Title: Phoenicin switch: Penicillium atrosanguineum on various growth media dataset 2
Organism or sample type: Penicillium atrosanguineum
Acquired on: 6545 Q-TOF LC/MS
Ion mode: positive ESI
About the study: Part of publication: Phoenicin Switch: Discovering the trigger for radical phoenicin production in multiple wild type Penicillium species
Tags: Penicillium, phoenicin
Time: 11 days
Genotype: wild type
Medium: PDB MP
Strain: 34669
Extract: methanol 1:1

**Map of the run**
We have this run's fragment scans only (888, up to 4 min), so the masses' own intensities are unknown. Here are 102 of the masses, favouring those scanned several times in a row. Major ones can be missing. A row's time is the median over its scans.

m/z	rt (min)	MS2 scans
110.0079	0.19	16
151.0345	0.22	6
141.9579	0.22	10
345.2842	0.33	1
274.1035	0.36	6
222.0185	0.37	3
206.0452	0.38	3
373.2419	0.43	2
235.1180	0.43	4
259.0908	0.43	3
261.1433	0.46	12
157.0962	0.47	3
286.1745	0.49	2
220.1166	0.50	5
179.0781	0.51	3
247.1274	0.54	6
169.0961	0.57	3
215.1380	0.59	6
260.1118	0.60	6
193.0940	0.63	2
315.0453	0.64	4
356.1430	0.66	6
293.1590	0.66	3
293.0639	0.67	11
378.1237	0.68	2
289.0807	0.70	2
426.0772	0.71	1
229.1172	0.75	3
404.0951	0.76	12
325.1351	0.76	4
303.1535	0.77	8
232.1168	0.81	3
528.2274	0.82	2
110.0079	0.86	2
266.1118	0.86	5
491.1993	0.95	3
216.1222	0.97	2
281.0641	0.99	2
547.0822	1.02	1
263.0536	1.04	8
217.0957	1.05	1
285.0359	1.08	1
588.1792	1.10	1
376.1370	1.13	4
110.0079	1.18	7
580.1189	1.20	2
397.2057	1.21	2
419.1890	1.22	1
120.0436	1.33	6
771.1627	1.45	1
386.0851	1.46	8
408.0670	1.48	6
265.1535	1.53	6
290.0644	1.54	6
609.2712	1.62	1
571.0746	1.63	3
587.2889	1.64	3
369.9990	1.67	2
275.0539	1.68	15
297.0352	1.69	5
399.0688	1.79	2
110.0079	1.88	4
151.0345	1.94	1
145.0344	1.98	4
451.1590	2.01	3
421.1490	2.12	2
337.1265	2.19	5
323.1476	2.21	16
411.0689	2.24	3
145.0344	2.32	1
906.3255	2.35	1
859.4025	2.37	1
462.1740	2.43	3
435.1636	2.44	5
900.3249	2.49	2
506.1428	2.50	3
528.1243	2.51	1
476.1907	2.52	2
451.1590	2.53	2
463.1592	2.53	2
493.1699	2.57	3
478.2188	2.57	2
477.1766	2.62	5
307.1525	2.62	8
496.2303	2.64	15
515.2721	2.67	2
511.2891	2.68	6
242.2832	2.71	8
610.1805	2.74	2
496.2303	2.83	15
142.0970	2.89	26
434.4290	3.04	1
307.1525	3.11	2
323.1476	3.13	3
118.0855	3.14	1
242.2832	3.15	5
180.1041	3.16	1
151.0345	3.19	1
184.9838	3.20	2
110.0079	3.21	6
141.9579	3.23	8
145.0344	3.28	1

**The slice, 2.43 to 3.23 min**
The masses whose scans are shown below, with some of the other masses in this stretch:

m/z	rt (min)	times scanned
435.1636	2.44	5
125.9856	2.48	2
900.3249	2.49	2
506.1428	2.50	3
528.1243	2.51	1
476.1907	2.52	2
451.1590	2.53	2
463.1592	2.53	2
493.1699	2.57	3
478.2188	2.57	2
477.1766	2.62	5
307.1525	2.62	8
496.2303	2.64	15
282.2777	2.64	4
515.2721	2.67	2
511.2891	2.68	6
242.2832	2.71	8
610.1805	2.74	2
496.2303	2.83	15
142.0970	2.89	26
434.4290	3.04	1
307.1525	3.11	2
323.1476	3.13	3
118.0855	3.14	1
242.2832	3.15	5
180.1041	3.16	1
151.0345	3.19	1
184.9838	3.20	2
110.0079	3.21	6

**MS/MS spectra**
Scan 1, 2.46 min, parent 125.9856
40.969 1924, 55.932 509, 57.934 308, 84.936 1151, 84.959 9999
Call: Reads as inorganic or metal-containing ion. Estimated probability 0.80.

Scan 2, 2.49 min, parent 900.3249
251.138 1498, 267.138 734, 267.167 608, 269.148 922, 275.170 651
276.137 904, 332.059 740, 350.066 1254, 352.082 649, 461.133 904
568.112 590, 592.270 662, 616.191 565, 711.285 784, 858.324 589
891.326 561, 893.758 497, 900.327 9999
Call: Formula: undetermined. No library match.

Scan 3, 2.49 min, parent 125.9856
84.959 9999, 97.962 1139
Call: Reads as inorganic or metal-containing ion. This scan alone may not settle the call. Estimated probability 0.76.

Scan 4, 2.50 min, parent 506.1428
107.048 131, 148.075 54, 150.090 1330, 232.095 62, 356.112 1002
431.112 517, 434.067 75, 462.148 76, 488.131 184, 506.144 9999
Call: Tentative composition C27H24NO9+. Estimated probability 0.61.
Fragment ions:
  107.048: C7H7O+
  148.075: C9H10NO+
  150.090: C9H12NO+
  232.095: C13H14NO3+
  356.112: C19H18NO6+ loss of C8H6O3
  431.112: C25H19O7+ loss of C2H5NO2
  488.131: C27H22NO8+ loss of H2O
  506.144: C27H24NO9+ precursor

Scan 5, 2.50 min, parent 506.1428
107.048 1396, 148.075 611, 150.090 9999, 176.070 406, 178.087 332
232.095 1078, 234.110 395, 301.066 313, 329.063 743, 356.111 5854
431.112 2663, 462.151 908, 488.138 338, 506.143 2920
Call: Tentative composition C27H24NO9+. Estimated probability 0.61.
Fragment ions:
  107.048: C7H7O+
  148.075: C9H10NO+
  150.090: C9H12NO+
  176.070: C10H10NO2+
  232.095: C13H14NO3+
  356.111: C19H18NO6+ loss of C8H6O3
  431.112: C25H19O7+ loss of C2H5NO2
  462.151: C26H24NO7+ loss of CO2
  506.143: C27H24NO9+ precursor

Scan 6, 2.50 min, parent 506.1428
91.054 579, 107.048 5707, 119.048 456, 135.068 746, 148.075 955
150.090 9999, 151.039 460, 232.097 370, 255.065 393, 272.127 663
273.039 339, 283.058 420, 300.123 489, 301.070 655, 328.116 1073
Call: Formula candidates: C27H24NO9+ 0.13. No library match.

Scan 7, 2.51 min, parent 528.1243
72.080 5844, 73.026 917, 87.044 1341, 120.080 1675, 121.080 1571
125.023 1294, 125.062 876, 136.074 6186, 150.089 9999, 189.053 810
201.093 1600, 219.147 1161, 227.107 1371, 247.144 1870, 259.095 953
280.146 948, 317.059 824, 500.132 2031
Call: Precursor loses CO to 500.132. Low-mass fragments fit 87.044 C4H7O2+, 72.080 C4H10N+. Formula: undetermined. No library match.

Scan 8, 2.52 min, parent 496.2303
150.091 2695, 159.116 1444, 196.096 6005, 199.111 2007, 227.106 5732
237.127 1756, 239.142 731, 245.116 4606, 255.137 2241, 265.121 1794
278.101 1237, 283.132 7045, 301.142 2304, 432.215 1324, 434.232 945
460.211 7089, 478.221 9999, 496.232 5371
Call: Tentative composition C28H34NO7+. This ion alone may not settle the call. Estimated probability 0.80.
Fragment ions:
  150.091: C9H12NO+
  159.116: C12H15+
  196.096: C10H14NO3+
  199.111: C14H15O+
  227.106: C15H15O2+
  237.127: C17H17O+
  239.142: C17H19O+
  245.116: C15H17O3+
  255.137: C17H19O2+
  265.121: C18H17O2+
  278.101: C14H16NO5+
  283.132: C18H19O3+
  301.142: C18H21O4+ loss of C10H13NO3
  432.215: C27H30NO4+ loss of CH2O2 + H2O
  434.232: C27H32NO4+ loss of CH2O3
  460.211: C28H30NO5+ loss of 2 H2O
  478.221: C28H32NO6+ loss of H2O
  496.232: C28H34NO7+ precursor

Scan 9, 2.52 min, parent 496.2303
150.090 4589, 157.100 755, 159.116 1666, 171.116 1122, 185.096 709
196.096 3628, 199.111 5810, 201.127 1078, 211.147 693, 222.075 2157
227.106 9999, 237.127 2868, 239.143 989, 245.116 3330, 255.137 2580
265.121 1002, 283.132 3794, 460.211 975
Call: Tentative composition C28H34NO7+. This ion alone may not settle the call. Estimated probability 0.80.
Fragment ions:
  150.090: C9H12NO+
  157.100: C12H13+
  159.116: C12H15+
  171.116: C13H15+
  185.096: C13H13O+
  196.096: C10H14NO3+
  199.111: C14H15O+
  201.127: C14H17O+
  211.147: C16H19+
  222.075: C11H12NO4+
  227.106: C15H15O2+
  237.127: C17H17O+
  239.143: C17H19O+
  245.116: C15H17O3+
  255.137: C17H19O2+
  265.121: C18H17O2+
  283.132: C18H19O3+
  460.211: C28H30NO5+ loss of 2 H2O

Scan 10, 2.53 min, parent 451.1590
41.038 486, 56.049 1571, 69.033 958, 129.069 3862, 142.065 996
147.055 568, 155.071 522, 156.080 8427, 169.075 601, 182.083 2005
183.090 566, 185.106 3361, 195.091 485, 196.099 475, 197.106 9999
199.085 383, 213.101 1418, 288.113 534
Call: C23H22N4O6, [M+H]+, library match (level 2). SMILES CC1(C)C(=O)N2c3ccccc3C(O)(CC(C(=O)O)n3cnc4ccccc4c3=O)C2N1O. (Diazanaphthalenes).
Fragment ions:
  56.049: C3H6N+
  69.033: C4H5O+
  129.069: C10H9+
  142.065: C10H8N+
  147.055: C8H7N2O+ (*n1cnc2ccccc2c1=O)
  155.071: C8H11O3+
  156.080: C11H10N+
  169.075: C11H9N2+
  183.090: C12H11N2+
  185.106: C12H13N2+
  195.091: C13H11N2+
  197.106: C13H13N2+
  213.101: C13H13N2O+
  288.113: C18H14N3O+ loss of C5H9NO5

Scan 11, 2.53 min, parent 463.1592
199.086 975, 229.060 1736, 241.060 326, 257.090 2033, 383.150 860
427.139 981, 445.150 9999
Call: Ion C24H23N4O6+, likely [M+H]+ of C24H22N4O6; structure open. Estimated probability 0.72.
Fragment ions:
  199.086: C12H11N2O+
  229.060: C12H9N2O3+
  257.090: C14H13N2O3+
  427.139: C24H19N4O4+ loss of 2 H2O
  445.150: C24H21N4O5+ loss of H2O

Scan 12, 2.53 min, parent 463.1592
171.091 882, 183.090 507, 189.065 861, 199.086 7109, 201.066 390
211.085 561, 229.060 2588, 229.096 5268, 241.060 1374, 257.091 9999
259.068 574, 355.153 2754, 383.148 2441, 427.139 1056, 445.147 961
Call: Precursor loses 2 H2O to 427.139. Formula candidates: C24H23N4O6+ 0.30. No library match.

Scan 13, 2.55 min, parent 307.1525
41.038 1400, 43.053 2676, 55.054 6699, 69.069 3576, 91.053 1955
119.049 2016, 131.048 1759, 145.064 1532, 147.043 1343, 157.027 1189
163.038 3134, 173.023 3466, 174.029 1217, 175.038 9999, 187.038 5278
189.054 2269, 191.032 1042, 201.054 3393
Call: Ion C17H23O5+, likely [M+H]+ of C17H22O5; structure open. This scan alone may not settle the call. Estimated probability 0.87.
Fragment ions:
  41.038: C3H5+
  43.053: C3H7+
  55.054: C4H7+
  69.069: C5H9+
  91.053: C7H7+
  119.049: C8H7O+ loss of C9H16O4
  131.048: C9H7O+ loss of C8H16O4
  145.064: C10H9O+ loss of C7H14O4
  147.043: C9H7O2+ loss of C8H16O3
  163.038: C9H7O3+ loss of C8H16O2
  175.038: C10H7O3+ loss of C7H16O2
  189.054: C11H9O3+ loss of C6H14O2
  191.032: C10H7O4+ loss of C7H16O
Structure candidates for C17H22O5 [M+H]+, most likely first:
  CCCCCCCC1CC2=CC(=O)C(C(=O)O)=C(O)C2=CO1: 0.14
  none of these: 0.86

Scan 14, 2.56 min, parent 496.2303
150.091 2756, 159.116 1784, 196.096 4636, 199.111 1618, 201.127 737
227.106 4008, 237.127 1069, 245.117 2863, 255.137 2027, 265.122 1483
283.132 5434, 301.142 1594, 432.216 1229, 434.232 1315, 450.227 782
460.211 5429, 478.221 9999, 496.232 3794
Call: Tentative composition C28H34NO7+. This ion alone may not settle the call. Estimated probability 0.81.
Fragment ions:
  150.091: C9H12NO+
  159.116: C12H15+
  196.096: C10H14NO3+
  199.111: C14H15O+
  201.127: C14H17O+
  227.106: C15H15O2+
  237.127: C17H17O+
  245.117: C15H17O3+
  255.137: C17H19O2+
  265.122: C18H17O2+
  283.132: C18H19O3+
  301.142: C18H21O4+ loss of C10H13NO3
  432.216: C27H30NO4+ loss of CH2O2 + H2O
  434.232: C27H32NO4+ loss of CH2O3
  450.227: C27H32NO5+ loss of CH2O2
  460.211: C28H30NO5+ loss of 2 H2O
  478.221: C28H32NO6+ loss of H2O
  496.232: C28H34NO7+ precursor

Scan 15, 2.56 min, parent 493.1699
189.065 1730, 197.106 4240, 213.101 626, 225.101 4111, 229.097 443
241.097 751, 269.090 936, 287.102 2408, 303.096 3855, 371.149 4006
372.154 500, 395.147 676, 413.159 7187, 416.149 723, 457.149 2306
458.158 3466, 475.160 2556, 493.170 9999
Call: Precursor loses H2O to 475.160, 2 H2O to 457.149. Formula candidates: C25H25N4O7+ 0.15; C23H30N2O8P+ 0.10. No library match.

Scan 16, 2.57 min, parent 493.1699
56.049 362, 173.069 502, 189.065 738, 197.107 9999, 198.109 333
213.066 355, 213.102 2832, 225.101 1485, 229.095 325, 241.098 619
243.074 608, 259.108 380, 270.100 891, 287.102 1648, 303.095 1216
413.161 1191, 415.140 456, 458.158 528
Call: Formula candidates: C25H25N4O7+ 0.14. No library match. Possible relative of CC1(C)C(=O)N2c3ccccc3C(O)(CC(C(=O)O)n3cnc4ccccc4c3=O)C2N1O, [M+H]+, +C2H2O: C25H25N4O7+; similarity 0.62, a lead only.

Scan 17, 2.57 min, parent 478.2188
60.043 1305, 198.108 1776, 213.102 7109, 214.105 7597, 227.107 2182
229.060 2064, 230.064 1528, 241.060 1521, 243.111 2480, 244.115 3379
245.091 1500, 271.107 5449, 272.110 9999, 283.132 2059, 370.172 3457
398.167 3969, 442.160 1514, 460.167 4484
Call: Ion C28H32NO6+, likely [M+H]+ of C28H31NO6; structure open. This scan alone may not settle the call. Estimated probability 0.72.
Fragment ions:
  60.043: C2H6NO+
  214.105: C10H16NO4+
  227.107: C15H15O2+
  230.064: C9H12NO6+
  244.115: C11H18NO5+
  272.110: C12H18NO6+
  283.132: C18H19O3+ loss of C10H13NO3

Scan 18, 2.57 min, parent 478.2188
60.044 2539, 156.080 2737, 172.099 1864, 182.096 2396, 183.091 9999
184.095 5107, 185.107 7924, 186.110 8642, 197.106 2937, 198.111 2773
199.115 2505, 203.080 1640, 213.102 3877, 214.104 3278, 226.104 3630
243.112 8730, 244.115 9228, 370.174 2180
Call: Ion C28H32NO6+, likely [M+H]+ of C28H31NO6; structure open. This scan alone may not settle the call. Estimated probability 0.73.
Fragment ions:
  60.044: C2H6NO+
  156.080: C11H10N+
  182.096: C13H12N+
  184.095: C9H14NO3+
  186.110: C9H16NO3+
  198.111: C10H16NO3+
  214.104: C10H16NO4+
  244.115: C11H18NO5+

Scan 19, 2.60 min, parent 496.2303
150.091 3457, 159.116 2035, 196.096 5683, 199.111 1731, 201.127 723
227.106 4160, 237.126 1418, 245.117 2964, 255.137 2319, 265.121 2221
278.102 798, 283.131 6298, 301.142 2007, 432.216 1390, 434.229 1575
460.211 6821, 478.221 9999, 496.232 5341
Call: Tentative composition C28H34NO7+. This ion alone may not settle the call. Estimated probability 0.81.
Fragment ions:
  150.091: C9H12NO+
  159.116: C12H15+
  196.096: C10H14NO3+
  199.111: C14H15O+
  201.127: C14H17O+
  227.106: C15H15O2+
  237.126: C17H17O+
  245.117: C15H17O3+
  255.137: C17H19O2+
  265.121: C18H17O2+
  278.102: C14H16NO5+
  283.131: C18H19O3+
  301.142: C18H21O4+ loss of C10H13NO3
  432.216: C27H30NO4+ loss of CH2O2 + H2O
  434.229: C27H32NO4+ loss of CH2O3
  460.211: C28H30NO5+ loss of 2 H2O
  478.221: C28H32NO6+ loss of H2O
  496.232: C28H34NO7+ precursor

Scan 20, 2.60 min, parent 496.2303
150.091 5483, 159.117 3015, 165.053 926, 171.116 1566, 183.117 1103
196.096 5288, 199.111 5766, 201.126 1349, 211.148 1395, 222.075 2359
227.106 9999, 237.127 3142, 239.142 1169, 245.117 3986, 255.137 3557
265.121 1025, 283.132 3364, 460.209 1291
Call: Tentative composition C28H34NO7+. This ion alone may not settle the call. Estimated probability 0.83.
Fragment ions:
  150.091: C9H12NO+
  159.117: C12H15+
  165.053: C9H9O3+
  171.116: C13H15+
  183.117: C14H15+
  196.096: C10H14NO3+
  199.111: C14H15O+
  201.126: C14H17O+
  211.148: C16H19+
  222.075: C11H12NO4+
  227.106: C15H15O2+
  237.127: C17H17O+
  239.142: C17H19O+
  245.117: C15H17O3+
  255.137: C17H19O2+
  265.121: C18H17O2+
  283.132: C18H19O3+
  460.209: C28H30NO5+ loss of 2 H2O

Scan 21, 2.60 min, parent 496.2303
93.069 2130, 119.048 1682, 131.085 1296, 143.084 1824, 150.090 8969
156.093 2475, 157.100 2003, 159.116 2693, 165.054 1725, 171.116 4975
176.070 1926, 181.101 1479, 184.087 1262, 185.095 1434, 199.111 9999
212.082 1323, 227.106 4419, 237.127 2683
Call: Tentative composition C28H34NO7+. This ion alone may not settle the call. Estimated probability 0.71.
Fragment ions:
  93.069: C7H9+
  119.048: C8H7O+
  131.085: C10H11+
  143.084: C11H11+
  150.090: C9H12NO+
  157.100: C12H13+
  159.116: C12H15+
  165.054: C9H9O3+
  171.116: C13H15+
  176.070: C10H10NO2+
  181.101: C14H13+
  185.095: C13H13O+
  199.111: C14H15O+
  227.106: C15H15O2+
  237.127: C17H17O+

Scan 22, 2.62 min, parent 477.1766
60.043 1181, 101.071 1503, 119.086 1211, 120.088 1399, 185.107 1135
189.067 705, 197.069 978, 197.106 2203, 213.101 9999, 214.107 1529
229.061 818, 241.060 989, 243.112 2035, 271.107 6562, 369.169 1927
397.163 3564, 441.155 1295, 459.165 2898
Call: Ion C25H25N4O6+, likely [M+H]+ of C25H24N4O6; structure open. This scan alone may not settle the call. Estimated probability 0.88.
Fragment ions:
  60.043: C2H6NO+
  101.071: C4H9N2O+
  119.086: C9H11+
  185.107: C12H13N2+
  197.106: C13H13N2+
  213.101: C13H13N2O+
  229.061: C12H9N2O3+
  241.060: C13H9N2O3+
  243.112: C14H15N2O2+
  271.107: C15H15N2O3+
  441.155: C25H21N4O4+ loss of 2 H2O
  459.165: C25H23N4O5+ loss of H2O
Structure candidates for C25H24N4O6 [M+H]+, most likely first:
  CC(=O)c1nc2ccccc2c(=O)n1C(CC1(O)c2ccccc2N2C(=O)C(C)(C)NC21)C(=O)O: 0.13
  none of these: 0.87

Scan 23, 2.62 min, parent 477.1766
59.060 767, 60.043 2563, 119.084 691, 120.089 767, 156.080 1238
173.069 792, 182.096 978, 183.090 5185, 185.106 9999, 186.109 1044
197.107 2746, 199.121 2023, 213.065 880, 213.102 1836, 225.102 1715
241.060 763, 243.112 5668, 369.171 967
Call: Ion C25H25N4O6+, likely [M+H]+ of C25H24N4O6; structure open. Estimated probability 0.90.
Fragment ions:
  59.060: C2H7N2+
  60.043: C2H6NO+
  119.084: C9H11+
  156.080: C11H10N+
  173.069: C10H9N2O+
  182.096: C13H12N+
  183.090: C12H11N2+
  185.106: C12H13N2+
  197.107: C13H13N2+
  199.121: C13H15N2+
  213.065: C12H9N2O2+
  213.102: C13H13N2O+
  225.102: C14H13N2O+
  241.060: C13H9N2O3+
  243.112: C14H15N2O2+
Structure candidates for C25H24N4O6 [M+H]+, most likely first:
  CC(=O)c1nc2ccccc2c(=O)n1C(CC1(O)c2ccccc2N2C(=O)C(C)(C)NC21)C(=O)O: 0.17
  none of these: 0.83

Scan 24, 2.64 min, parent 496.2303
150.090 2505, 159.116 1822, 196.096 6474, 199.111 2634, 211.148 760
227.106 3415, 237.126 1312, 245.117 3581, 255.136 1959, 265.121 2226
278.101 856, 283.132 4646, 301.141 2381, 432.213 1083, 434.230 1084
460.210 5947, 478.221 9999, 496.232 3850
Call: Tentative composition C28H34NO7+. This ion alone may not settle the call. Estimated probability 0.84.
Fragment ions:
  150.090: C9H12NO+
  159.116: C12H15+
  196.096: C10H14NO3+
  199.111: C14H15O+
  211.148: C16H19+
  227.106: C15H15O2+
  237.126: C17H17O+
  245.117: C15H17O3+
  255.136: C17H19O2+
  265.121: C18H17O2+
  278.101: C14H16NO5+
  283.132: C18H19O3+
  301.141: C18H21O4+ loss of C10H13NO3
  432.213: C27H30NO4+ loss of CH2O2 + H2O
  434.230: C27H32NO4+ loss of CH2O3
  460.210: C28H30NO5+ loss of 2 H2O
  478.221: C28H32NO6+ loss of H2O
  496.232: C28H34NO7+ precursor

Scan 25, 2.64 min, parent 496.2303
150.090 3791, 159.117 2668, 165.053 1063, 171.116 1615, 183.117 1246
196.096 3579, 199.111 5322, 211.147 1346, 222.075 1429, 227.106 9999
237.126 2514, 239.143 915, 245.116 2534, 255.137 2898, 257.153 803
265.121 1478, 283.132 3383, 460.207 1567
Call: Tentative composition C28H34NO7+. This ion alone may not settle the call. Estimated probability 0.86.
Fragment ions:
  150.090: C9H12NO+
  159.117: C12H15+
  165.053: C9H9O3+
  171.116: C13H15+
  183.117: C14H15+
  196.096: C10H14NO3+
  199.111: C14H15O+
  211.147: C16H19+
  222.075: C11H12NO4+
  227.106: C15H15O2+
  237.126: C17H17O+
  239.143: C17H19O+
  245.116: C15H17O3+
  255.137: C17H19O2+
  257.153: C17H21O2+
  265.121: C18H17O2+
  283.132: C18H19O3+
  460.207: C28H30NO5+ loss of 2 H2O

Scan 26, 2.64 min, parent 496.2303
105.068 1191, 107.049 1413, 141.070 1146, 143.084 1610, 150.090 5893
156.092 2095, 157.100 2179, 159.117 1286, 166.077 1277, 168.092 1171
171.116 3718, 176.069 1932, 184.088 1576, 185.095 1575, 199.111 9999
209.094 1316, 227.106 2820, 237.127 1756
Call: Tentative composition C28H34NO7+. This ion alone may not settle the call. Estimated probability 0.68.
Fragment ions:
  105.068: C8H9+
  107.049: C7H7O+
  141.070: C11H9+
  143.084: C11H11+
  150.090: C9H12NO+
  157.100: C12H13+
  159.117: C12H15+
  171.116: C13H15+
  176.069: C10H10NO2+
  185.095: C13H13O+
  199.111: C14H15O+
  209.094: C15H13O+
  227.106: C15H15O2+
  237.127: C17H17O+

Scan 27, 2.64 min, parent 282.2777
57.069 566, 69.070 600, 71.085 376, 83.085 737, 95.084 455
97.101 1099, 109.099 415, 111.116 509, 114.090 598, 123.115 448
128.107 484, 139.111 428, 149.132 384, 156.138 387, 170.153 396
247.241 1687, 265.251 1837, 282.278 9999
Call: A weak lead: FA 18:1 amide, C18H35NO, [M+H]+. Estimated probability 0.56.
Fragment ions:
  57.069: C4H9+
  69.070: C5H9+
  71.085: C5H11+
  83.085: C6H11+ loss of C12H25NO
  95.084: C7H11+ loss of C11H25NO
  97.101: C7H13+ loss of C11H23NO
  109.099: C8H13+ loss of C10H23NO
  111.116: C8H15+ loss of C10H21NO
  114.090: C6H12NO+ loss of C12H24
  123.115: C9H15+ loss of C9H21NO
  128.107: C7H14NO+ loss of C11H22
  139.111: C9H15O+ loss of C9H21N
  149.132: C11H17+
  156.138: C9H18NO+ loss of C9H18
  170.153: C10H20NO+ loss of C8H16
  247.241: C18H31+ loss of H2O + NH3
  265.251: C18H33O+ loss of NH3
  282.278: C18H36NO+ precursor

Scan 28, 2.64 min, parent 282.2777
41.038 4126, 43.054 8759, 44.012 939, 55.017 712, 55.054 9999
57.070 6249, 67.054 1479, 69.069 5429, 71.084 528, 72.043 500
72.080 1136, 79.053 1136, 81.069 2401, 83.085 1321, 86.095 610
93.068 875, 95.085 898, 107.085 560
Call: A weak lead: FA 18:1 amide, C18H35NO, [M+H]+. This scan alone may not settle the call. Estimated probability 0.52.
Fragment ions:
  41.038: C3H5+
  43.054: C3H7+
  44.012: CH2NO+
  55.017: C3H3O+
  55.054: C4H7+
  57.070: C4H9+
  67.054: C5H7+
  69.069: C5H9+
  71.084: C5H11+
  72.043: C3H6NO+
  72.080: C4H10N+
  79.053: C6H7+
  81.069: C6H9+
  83.085: C6H11+ loss of C12H25NO
  86.095: C5H12N+ loss of C13H24O
  93.068: C7H9+
  95.085: C7H11+ loss of C11H25NO
  107.085: C8H11+

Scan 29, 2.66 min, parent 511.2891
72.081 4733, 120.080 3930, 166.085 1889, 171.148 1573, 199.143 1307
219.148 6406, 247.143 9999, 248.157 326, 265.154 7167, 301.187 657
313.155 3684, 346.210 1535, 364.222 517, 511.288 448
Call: Ion C28H39N4O5+, likely [M+H]+ of C28H38N4O5; structure open. This scan alone may not settle the call. Estimated probability 0.89.
Fragment ions:
  72.081: C4H10N+
  120.080: C8H10N+
  166.085: C9H12NO2+
  171.148: C9H19N2O+
  199.143: C10H19N2O2+
  219.148: C13H19N2O+
  247.143: C14H19N2O2+
  265.154: C14H21N2O3+
  313.155: C18H21N2O3+ loss of C10H18N2O2
  346.210: C19H28N3O3+ loss of C9H11NO2
  364.222: C19H30N3O4+ loss of C9H9NO
  511.288: C28H39N4O5+ precursor

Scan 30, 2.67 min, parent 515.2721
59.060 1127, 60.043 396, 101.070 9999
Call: Low-mass fragments fit 101.070 C4H9N2O+, 59.060 C2H7N2+. Formula: undetermined. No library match.

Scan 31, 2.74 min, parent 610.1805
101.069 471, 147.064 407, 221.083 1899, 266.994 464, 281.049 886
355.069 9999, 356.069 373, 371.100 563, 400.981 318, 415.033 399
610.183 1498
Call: Reads as siloxane background ion. Estimated probability 0.95.

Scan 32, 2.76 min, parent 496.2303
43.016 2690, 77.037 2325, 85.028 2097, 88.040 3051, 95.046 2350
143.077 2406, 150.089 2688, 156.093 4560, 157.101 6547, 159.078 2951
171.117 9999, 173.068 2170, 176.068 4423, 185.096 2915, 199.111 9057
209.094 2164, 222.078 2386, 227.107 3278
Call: Tentative composition C28H34NO7+. This scan alone may not settle the call. Estimated probability 0.82.
Fragment ions:
  43.016: C2H3O+
  77.037: C6H5+
  85.028: C4H5O2+
  150.089: C9H12NO+
  157.101: C12H13+
  171.117: C13H15+
  185.096: C13H13O+
  199.111: C14H15O+
  209.094: C15H13O+
  222.078: C11H12NO4+
  227.107: C15H15O2+

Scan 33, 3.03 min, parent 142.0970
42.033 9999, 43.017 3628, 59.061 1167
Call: Ion C6H12N3O+, likely [M+H]+ of C6H11N3O; structure open. Estimated probability 0.87.
Fragment ions:
  42.033: C2H4N+ loss of C4H8N2O
  43.017: C2H3O+ loss of C4H9N3
  59.061: C2H7N2+ loss of C4H5NO

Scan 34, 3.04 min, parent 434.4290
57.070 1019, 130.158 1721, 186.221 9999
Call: Low-mass fragments fit 130.158 C8H20N+, 57.070 C4H9+. Formula: undetermined. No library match.

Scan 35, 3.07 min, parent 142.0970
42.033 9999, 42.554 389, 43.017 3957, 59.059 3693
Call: Ion C6H12N3O+, likely [M+H]+ of C6H11N3O; structure open. Estimated probability 0.87.
Fragment ions:
  42.033: C2H4N+ loss of C4H8N2O
  43.017: C2H3O+ loss of C4H9N3
  59.059: C2H7N2+ loss of C4H5NO

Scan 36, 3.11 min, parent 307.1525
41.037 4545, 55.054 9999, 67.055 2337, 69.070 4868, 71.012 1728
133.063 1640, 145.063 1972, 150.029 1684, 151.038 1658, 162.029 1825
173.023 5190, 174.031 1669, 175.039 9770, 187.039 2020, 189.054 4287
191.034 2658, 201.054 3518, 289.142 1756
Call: Ion C17H23O5+, likely [M+H]+ of C17H22O5; structure open. Estimated probability 0.90.
Fragment ions:
  41.037: C3H5+
  55.054: C4H7+
  67.055: C5H7+
  69.070: C5H9+
  71.012: C3H3O2+
  133.063: C9H9O+ loss of C8H14O4
  145.063: C10H9O+ loss of C7H14O4
  151.038: C8H7O3+ loss of C9H16O2
  175.039: C10H7O3+ loss of C7H16O2
  189.054: C11H9O3+ loss of C6H14O2
  191.034: C10H7O4+ loss of C7H16O
  289.142: C17H21O4+ loss of H2O
Structure candidates for C17H22O5 [M+H]+, most likely first:
  CCCCCCCC1CC2=CC(=O)C(C(=O)O)=C(O)C2=CO1: 0.15
  none of these: 0.85

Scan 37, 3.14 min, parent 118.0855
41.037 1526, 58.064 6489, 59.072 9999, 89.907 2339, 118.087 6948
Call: Composition C5H12NO2+; not identified further. Estimated probability 1.00. Likely class: Carboxylic acids and derivatives.
Fragment ions:
  41.037: C3H5+ loss of C2H7NO2
  58.064: C3H8N+ loss of C2H4O2
  118.087: C5H12NO2+ precursor

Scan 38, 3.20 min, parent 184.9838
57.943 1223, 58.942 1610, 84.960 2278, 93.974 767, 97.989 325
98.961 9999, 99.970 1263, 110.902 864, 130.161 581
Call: Reads as inorganic or metal-containing ion. Estimated probability 0.80.

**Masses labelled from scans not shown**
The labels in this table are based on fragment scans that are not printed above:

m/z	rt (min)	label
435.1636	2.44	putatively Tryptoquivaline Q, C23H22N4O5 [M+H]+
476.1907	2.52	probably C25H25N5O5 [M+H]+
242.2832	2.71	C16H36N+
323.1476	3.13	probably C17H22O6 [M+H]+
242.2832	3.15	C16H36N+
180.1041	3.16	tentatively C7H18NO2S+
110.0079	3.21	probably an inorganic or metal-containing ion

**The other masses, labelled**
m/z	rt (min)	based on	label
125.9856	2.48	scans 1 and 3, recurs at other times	probably an inorganic or metal-containing ion (perhaps background, or a peak's tail)
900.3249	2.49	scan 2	unlabelled
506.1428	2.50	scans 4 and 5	tentatively C27H24NO9+
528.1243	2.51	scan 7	unlabelled
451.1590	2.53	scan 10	putatively CC1(C)C(=O)N2c3ccccc3C(O)(CC(C(=O)O)n3cnc4ccccc4c3=O)C2N1O, C23H22N4O6 [M+H]+
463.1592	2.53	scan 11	probably C24H22N4O6 [M+H]+
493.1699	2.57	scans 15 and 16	unlabelled
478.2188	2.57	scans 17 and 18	probably C28H31NO6 [M+H]+
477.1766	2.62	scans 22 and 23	probably C25H24N4O6 [M+H]+
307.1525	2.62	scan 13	probably C17H22O5 [M+H]+
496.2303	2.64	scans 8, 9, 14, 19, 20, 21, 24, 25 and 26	tentatively C28H34NO7+
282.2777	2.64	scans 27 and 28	tentatively FA 18:1 amide, C18H35NO [M+H]+, usually a lab contaminant
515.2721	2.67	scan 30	unlabelled
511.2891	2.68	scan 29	probably C28H38N4O5 [M+H]+
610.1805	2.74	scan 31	probably a siloxane background ion
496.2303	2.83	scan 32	tentatively C28H34NO7+
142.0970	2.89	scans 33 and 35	probably C6H11N3O [M+H]+
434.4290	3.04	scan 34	unlabelled
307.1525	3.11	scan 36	probably C17H22O5 [M+H]+
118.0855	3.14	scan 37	C5H12NO2+
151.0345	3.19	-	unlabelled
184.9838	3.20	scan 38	probably an inorganic or metal-containing ion